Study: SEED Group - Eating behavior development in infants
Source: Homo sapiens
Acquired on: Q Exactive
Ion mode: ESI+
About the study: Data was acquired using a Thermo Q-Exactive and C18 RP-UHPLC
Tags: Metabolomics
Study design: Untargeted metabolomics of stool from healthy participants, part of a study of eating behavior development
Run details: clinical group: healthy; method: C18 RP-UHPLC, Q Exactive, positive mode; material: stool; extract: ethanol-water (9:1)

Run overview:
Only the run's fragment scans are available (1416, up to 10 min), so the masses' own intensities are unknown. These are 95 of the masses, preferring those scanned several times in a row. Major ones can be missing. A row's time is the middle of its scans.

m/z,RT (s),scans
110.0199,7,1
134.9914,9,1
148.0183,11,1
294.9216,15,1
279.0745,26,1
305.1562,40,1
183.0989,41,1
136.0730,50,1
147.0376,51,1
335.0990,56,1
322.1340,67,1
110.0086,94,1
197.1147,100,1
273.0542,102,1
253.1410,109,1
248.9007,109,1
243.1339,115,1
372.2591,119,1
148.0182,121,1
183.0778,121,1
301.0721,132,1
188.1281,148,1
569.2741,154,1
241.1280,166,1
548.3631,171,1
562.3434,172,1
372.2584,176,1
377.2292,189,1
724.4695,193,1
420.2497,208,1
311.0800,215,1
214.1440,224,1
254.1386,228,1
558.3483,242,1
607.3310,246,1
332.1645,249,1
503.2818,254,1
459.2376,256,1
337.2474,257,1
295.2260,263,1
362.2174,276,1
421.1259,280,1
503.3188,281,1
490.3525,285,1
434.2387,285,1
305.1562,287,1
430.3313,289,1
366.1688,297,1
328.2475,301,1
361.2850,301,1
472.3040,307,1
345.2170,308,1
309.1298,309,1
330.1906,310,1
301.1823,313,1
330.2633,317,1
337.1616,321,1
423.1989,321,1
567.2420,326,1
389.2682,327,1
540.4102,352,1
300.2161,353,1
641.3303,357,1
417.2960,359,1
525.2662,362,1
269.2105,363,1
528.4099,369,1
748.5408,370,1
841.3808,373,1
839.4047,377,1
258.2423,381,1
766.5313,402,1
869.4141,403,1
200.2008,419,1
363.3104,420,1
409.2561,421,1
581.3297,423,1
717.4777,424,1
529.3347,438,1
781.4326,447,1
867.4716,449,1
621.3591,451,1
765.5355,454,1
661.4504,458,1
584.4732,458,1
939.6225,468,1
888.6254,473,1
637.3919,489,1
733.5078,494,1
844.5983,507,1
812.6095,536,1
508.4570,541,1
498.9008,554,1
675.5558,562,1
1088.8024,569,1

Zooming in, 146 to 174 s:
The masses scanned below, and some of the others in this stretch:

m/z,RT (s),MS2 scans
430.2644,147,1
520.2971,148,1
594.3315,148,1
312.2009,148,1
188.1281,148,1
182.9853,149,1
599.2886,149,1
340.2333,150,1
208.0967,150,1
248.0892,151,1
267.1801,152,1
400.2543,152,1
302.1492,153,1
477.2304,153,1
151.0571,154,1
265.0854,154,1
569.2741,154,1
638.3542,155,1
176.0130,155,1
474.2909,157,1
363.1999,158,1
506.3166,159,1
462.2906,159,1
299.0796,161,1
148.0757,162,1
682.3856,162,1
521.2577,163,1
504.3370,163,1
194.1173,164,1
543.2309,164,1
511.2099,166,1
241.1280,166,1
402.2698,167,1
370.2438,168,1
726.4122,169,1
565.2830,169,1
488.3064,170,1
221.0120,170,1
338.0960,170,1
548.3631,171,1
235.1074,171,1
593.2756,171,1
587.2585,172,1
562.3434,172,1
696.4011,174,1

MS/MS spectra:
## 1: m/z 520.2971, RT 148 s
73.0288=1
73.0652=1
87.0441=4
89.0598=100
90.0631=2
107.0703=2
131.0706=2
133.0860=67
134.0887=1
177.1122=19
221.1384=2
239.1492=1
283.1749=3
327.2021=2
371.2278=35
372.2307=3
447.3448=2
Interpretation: Likely formula C21H42O13 ([M+NH4]+, ion C21H46NO13+). Likely class: Organooxygen compounds.
Structure candidates for C21H42O13 [M+NH4]+, most likely first:
OCCOCCOCCOCCOCCOCCOCCOCCOC1OCC(O)C(O)C1O (in silico) (10%)
OCCOCCOCCOCCOCCOCCOCCOCCOC1OC(CO)C(O)C1O (in silico) (5%)
other (85%)
Peaks:
m/z 371.2278 C16H35O9+
m/z 177.1122 C8H17O4+
m/z 89.0598 C4H9O2+
m/z 87.0441 C4H7O2+

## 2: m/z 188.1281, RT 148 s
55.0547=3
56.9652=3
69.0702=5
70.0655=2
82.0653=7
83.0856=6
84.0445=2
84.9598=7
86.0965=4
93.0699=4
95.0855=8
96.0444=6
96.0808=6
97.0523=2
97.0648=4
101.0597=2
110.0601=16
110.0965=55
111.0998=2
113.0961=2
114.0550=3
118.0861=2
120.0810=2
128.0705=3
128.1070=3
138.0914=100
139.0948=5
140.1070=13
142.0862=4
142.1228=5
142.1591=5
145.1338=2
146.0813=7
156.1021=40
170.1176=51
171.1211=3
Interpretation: Likely formula C9H17NO3 ([M+H]+, ion C9H18NO3+).
Peaks:
m/z 170.1176 C9H16NO2+
m/z 156.1021 C8H14NO2+
m/z 146.0813 C6H12NO3+
m/z 142.1228 C8H16NO+
m/z 140.1070 C8H14NO+
m/z 138.0914 C8H12NO+
m/z 110.0965 C7H12N+
m/z 110.0601 C6H8NO+
m/z 96.0808 C6H10N+
m/z 96.0444 C5H6NO+
m/z 95.0855 C7H11+
m/z 83.0856 C6H11+
m/z 82.0653 C5H8N+
m/z 69.0702 C5H9+

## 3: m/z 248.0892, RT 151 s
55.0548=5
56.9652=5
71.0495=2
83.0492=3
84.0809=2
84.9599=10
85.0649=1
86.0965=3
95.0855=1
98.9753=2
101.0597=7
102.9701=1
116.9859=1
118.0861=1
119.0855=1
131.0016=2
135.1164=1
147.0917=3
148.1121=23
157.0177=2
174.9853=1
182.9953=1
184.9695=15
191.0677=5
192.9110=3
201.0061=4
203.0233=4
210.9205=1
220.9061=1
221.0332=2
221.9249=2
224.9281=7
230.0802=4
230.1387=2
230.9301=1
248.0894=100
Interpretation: Tentative composition C11H15NNaO4+. This scan alone may not settle the call.

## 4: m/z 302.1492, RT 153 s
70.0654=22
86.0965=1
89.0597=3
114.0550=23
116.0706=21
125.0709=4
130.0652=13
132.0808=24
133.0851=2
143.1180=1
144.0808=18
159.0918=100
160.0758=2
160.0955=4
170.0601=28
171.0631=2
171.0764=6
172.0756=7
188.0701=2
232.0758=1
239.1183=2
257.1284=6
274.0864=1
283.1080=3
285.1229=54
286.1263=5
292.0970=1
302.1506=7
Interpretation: Tentative: trp-pro (C16H19N3O3, [M+H]+), c1[nH]c2ccccc2c1CC(N)C(=O)N1CCCC1C(=O)O, or a close isomer. (Organic acids and derivatives > Carboxylic acids and derivatives).
Peaks:
m/z 302.1506 C16H20N3O3+ (precursor)
m/z 285.1229 C16H17N2O3+
m/z 257.1284 C15H17N2O2+
m/z 170.0601 C11H8NO+
m/z 159.0918 C10H11N2+
m/z 144.0808 C10H10N+
m/z 132.0808 C9H10N+

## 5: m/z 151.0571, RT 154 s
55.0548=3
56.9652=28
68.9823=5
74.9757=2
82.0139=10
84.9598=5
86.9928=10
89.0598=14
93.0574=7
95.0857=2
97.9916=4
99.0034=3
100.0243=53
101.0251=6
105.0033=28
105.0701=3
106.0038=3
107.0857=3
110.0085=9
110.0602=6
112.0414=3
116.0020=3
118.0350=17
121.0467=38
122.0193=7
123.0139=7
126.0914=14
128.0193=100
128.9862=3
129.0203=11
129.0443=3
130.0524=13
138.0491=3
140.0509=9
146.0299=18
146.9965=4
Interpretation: Precursor loses CH2O to 121.0467.

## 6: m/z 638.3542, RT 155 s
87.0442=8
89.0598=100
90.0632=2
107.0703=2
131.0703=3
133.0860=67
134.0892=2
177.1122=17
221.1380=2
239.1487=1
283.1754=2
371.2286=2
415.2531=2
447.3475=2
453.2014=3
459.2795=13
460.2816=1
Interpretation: Candidate ion formulas, none certain: C33H52NO11+, score 0.46. Small ions: 89.0598 C4H9O2+, 87.0442 C4H7O2+. Commonly read as 89.0598 (polyethylene glycol unit), though other structures fit.

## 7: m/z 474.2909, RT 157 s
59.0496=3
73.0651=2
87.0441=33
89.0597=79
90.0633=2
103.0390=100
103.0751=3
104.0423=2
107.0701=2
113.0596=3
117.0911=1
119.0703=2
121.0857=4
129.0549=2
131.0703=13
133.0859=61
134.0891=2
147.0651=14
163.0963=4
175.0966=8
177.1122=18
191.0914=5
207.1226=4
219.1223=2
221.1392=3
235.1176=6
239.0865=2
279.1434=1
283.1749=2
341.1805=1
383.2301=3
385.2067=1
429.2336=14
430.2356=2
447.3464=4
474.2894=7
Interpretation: Likely formula C20H40O11 ([M+NH4]+, ion C20H44NO11+).
Structure candidates for C20H40O11 [M+NH4]+, most likely first:
CCOC(=O)COCCOCCOCCOCCOCCOCCOCCOCCO (in silico) (19%)
other (81%)
Peaks:
m/z 474.2894 C20H44NO11+ (precursor)
m/z 429.2336 C18H37O11+
m/z 235.1176 C10H19O6+
m/z 207.1226 C9H19O5+
m/z 191.0914 C8H15O5+
m/z 177.1122 C8H17O4+
m/z 175.0966 C8H15O4+
m/z 147.0651 C6H11O4+
m/z 131.0703 C6H11O3+
m/z 103.0390 C4H7O3+
m/z 89.0597 C4H9O2+
m/z 87.0441 C4H7O2+

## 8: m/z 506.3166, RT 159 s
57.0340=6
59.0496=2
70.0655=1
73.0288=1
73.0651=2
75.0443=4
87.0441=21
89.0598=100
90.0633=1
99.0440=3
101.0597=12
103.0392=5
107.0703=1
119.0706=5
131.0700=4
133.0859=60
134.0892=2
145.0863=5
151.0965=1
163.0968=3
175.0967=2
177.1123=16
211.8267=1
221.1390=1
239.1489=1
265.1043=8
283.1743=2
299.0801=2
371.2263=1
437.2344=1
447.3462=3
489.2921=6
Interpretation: Likely formula C21H44O12 ([M+NH4]+, ion C21H48NO12+).
Peaks:
m/z 489.2921 C21H45O12+
m/z 177.1123 C8H17O4+
m/z 145.0863 C7H13O3+
m/z 131.0700 C6H11O3+
m/z 119.0706 C5H11O3+
m/z 103.0392 C4H7O3+
m/z 101.0597 C5H9O2+
m/z 89.0598 C4H9O2+
m/z 87.0441 C4H7O2+
m/z 57.0340 C3H5O+

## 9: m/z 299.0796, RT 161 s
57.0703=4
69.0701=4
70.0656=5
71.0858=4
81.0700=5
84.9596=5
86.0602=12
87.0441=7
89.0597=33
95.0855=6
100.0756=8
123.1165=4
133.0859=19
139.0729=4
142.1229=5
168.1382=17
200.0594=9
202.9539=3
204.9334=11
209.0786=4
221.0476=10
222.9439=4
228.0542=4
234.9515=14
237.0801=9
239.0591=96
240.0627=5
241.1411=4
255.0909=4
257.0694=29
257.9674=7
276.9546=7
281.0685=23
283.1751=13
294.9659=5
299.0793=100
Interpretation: Likely formula C13H15ClN2O4 ([M+H]+, ion C13H16ClN2O4+). This scan alone may not settle the call.
Peaks:
m/z 299.0793 C13H16ClN2O4+ (precursor)
m/z 281.0685 C13H14ClN2O3+
m/z 257.0694 C11H14ClN2O3+
m/z 239.0591 C11H12ClN2O2+
m/z 237.0801 C12H14ClN2O+
m/z 221.0476 C11H10ClN2O+
m/z 100.0756 C5H10NO+
m/z 95.0855 C7H11+
m/z 89.0597 C4H9O2+
m/z 87.0441 C4H7O2+
m/z 86.0602 C4H8NO+
m/z 81.0700 C6H9+
m/z 70.0656 C4H8N+

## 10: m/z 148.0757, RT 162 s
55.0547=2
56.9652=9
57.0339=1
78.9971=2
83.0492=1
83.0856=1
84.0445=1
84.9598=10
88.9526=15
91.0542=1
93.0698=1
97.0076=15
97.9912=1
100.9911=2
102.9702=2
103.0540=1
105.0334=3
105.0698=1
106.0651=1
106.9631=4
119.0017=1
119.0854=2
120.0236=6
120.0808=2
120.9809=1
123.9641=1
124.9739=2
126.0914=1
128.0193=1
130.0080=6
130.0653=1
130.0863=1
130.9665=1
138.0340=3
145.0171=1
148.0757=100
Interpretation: Tentative composition C9H10NO+.

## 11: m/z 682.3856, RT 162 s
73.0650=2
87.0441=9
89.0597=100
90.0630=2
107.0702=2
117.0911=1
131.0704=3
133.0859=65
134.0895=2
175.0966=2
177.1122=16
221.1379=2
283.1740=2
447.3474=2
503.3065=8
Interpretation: Likely formula C28H56O17 ([M+NH4]+, ion C28H60NO17+). Likely class: Organooxygen compounds.
Structure candidates for C28H56O17 [M+NH4]+, most likely first:
OCCOCCOCCOCCOCCOCCOCCOCCOCCOCCOCCOC1OC(CO)C(O)C(O)C1O (in silico) (16%)
other (84%)
Peaks:
m/z 503.3065 C22H47O12+
m/z 177.1122 C8H17O4+
m/z 89.0597 C4H9O2+
m/z 87.0441 C4H7O2+

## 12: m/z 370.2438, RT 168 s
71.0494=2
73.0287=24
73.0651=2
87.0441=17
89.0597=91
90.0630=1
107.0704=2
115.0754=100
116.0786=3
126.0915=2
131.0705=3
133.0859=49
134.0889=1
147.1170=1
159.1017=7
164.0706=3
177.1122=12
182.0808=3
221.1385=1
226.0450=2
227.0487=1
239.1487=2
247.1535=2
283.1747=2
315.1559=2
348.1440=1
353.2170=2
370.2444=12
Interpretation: Likely formula C16H32O8 ([M+NH4]+, ion C16H36NO8+).
Peaks:
m/z 370.2444 C16H36NO8+ (precursor)
m/z 177.1122 C8H17O4+
m/z 159.1017 C8H15O3+
m/z 115.0754 C6H11O2+
m/z 89.0597 C4H9O2+
m/z 87.0441 C4H7O2+
m/z 73.0287 C3H5O2+

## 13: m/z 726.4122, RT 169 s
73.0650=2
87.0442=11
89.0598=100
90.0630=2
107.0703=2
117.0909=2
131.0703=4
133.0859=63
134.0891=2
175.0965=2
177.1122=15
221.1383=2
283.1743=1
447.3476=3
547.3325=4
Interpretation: Likely formula C30H60O18 ([M+NH4]+, ion C30H64NO18+). Likely class: Organooxygen compounds.
Structure candidates for C30H60O18 [M+NH4]+, most likely first:
OCCOCCOCCOCCOCCOCCOCCOCCOCCOCCOCCOCCOC1OC(CO)C(O)C(O)C1O (in silico) (18%)
other (82%)
Peaks:
m/z 547.3325 C24H51O13+
m/z 177.1122 C8H17O4+
m/z 89.0598 C4H9O2+
m/z 87.0442 C4H7O2+

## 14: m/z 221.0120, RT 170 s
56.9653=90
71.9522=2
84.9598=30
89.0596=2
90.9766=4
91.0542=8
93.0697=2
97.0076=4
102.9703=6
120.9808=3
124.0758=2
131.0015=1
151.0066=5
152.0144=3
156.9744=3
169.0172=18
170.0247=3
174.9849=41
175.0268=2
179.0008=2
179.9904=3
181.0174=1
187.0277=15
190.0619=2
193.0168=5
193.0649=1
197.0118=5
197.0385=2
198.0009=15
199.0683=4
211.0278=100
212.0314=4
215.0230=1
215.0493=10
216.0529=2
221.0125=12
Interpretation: Reads as calcium adduct ion (CaC9H9O4+).

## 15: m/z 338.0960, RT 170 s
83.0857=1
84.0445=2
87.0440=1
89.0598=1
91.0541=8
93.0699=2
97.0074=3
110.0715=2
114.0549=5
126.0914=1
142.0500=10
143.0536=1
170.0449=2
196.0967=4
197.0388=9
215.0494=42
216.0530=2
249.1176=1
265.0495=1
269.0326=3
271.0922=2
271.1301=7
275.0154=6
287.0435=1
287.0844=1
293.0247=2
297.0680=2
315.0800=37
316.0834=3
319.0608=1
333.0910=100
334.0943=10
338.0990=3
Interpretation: Small ions: 142.0500 C6H8NO3+, 91.0541 C7H7+.

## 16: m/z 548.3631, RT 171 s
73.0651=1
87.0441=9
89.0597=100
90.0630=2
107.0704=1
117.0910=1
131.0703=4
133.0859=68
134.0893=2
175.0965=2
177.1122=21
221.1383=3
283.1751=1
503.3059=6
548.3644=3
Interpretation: Likely formula C24H50O12 ([M+NH4]+, ion C24H54NO12+). Likely class: Organooxygen compounds.
Structure candidates for C24H50O12 [M+NH4]+, most likely first:
CCOCCOCCOCCOCCOCCOCCOCCOCCOCCOCCOCCO (in silico) (13%)
other (87%)
Peaks:
m/z 548.3644 C24H54NO12+ (precursor)
m/z 503.3059 C22H47O12+
m/z 177.1122 C8H17O4+
m/z 89.0597 C4H9O2+
m/z 87.0441 C4H7O2+

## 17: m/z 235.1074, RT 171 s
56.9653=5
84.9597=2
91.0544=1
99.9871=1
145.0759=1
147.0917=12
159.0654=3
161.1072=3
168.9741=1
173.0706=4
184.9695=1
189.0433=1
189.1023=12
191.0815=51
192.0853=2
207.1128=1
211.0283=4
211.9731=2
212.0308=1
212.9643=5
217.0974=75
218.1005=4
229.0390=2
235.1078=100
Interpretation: [M+H]+ of C12H14N2O3; best candidate, uncertain: 4-(2-hydroxyethyl)-6,7-dimethyl-1H-quinoxaline-2,3-dione, Cc1cc2[nH]c(=O)c(=O)n(CCO)c2cc1C.
Structure candidates for C12H14N2O3 [M+H]+, most likely first:
4-(2-hydroxyethyl)-6,7-dimethyl-1H-quinoxaline-2,3-dione, Cc1cc2[nH]c(=O)c(=O)n(CCO)c2cc1C (55%)
other (45%)
Peaks:
m/z 235.1078 C12H15N2O3+ (precursor)
m/z 217.0974 C12H13N2O2+
m/z 191.0815 C10H11N2O2+
m/z 189.1023 C11H13N2O+
m/z 173.0706 C10H9N2O+
m/z 161.1072 C10H13N2+
m/z 147.0917 C9H11N2+

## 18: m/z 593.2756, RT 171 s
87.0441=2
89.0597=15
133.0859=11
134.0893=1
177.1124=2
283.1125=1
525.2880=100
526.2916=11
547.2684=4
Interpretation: Candidate ion formulas, none certain: C29H46NaO9S+, score 0.26. Small ions: 89.0597 C4H9O2+. Commonly read as 89.0597 (polyethylene glycol unit), though other structures fit.

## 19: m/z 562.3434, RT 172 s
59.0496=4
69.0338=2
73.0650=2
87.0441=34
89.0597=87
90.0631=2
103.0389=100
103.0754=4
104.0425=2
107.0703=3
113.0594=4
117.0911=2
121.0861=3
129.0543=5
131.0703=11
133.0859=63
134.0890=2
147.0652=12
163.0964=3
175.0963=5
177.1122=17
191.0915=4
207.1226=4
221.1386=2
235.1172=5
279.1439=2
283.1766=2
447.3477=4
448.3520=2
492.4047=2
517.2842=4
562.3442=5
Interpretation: Likely formula C24H48O13 ([M+NH4]+, ion C24H52NO13+). Likely class: Carboxylic acids and derivatives.
Structure candidates for C24H48O13 [M+NH4]+, most likely first:
CCOC(=O)COCCOCCOCCOCCOCCOCCOCCOCCOCCOCCO (in silico) (19%)
COC(=O)CCOCCOCCOCCOCCOCCOCCOCCOCCOCCOCCO (3%)
other (78%)
Peaks:
m/z 562.3442 C24H52NO13+ (precursor)
m/z 517.2842 C22H45O13+
m/z 235.1172 C10H19O6+
m/z 191.0915 C8H15O5+
m/z 177.1122 C8H17O4+
m/z 175.0963 C8H15O4+
m/z 147.0652 C6H11O4+
m/z 131.0703 C6H11O3+
m/z 129.0543 C6H9O3+
m/z 103.0754 C5H11O2+
m/z 103.0389 C4H7O3+
m/z 89.0597 C4H9O2+
m/z 87.0441 C4H7O2+

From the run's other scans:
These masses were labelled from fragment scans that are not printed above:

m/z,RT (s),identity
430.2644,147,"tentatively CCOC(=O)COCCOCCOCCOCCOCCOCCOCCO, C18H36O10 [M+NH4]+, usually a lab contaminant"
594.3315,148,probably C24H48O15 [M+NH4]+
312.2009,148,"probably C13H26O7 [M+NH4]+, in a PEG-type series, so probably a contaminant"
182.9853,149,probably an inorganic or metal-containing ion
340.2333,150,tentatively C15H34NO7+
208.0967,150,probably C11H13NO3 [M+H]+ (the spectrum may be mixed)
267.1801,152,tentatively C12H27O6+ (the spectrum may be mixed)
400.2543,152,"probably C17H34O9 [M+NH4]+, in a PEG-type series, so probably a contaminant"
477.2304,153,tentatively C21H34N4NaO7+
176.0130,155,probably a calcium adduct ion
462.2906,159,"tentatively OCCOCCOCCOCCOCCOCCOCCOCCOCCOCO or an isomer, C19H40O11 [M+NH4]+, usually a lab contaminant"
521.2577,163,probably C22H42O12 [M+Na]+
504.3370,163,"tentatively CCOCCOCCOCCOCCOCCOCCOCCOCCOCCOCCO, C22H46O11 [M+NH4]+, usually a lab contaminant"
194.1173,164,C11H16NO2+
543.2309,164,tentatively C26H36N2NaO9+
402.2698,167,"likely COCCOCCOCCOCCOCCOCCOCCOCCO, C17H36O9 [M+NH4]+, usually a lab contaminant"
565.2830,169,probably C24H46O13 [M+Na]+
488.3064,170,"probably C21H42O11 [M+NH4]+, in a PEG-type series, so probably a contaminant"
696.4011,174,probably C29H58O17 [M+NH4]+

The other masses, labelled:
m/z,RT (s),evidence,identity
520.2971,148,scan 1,probably C21H42O13 [M+NH4]+
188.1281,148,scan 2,probably C9H17NO3 [M+H]+
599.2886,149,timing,probably [M+Na]+ of the molecule that gives 594.3315 (C24H48O15)
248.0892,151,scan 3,tentatively C11H15NNaO4+
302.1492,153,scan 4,"tentatively trp-pro or an isomer, C16H19N3O3 [M+H]+"
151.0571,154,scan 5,no label
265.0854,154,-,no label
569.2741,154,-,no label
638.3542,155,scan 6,no label
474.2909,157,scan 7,probably C20H40O11 [M+NH4]+
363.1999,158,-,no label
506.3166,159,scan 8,"probably C21H44O12 [M+NH4]+, in a PEG-type series, so probably a contaminant"
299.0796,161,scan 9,probably C13H15ClN2O4 [M+H]+
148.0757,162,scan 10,tentatively C9H10NO+
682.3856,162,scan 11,probably C28H56O17 [M+NH4]+
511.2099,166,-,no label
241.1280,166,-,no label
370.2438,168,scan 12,probably C16H32O8 [M+NH4]+
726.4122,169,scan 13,probably C30H60O18 [M+NH4]+
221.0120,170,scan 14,probably a calcium adduct ion
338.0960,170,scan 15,no label
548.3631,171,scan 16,"probably C24H50O12 [M+NH4]+, in a PEG-type series, so probably a contaminant"
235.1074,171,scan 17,"tentatively 4-(2-hydroxyethyl)-6,7-dimethyl-1H-quinoxaline-2,3-dione, C12H14N2O3 [M+H]+"
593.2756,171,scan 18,no label
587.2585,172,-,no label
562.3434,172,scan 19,probably C24H48O13 [M+NH4]+

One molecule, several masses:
- At 148 s, 2 masses probably come from one molecule, C24H48O15: 594.3315 [M+NH4]+ and 599.2886 [M+Na]+.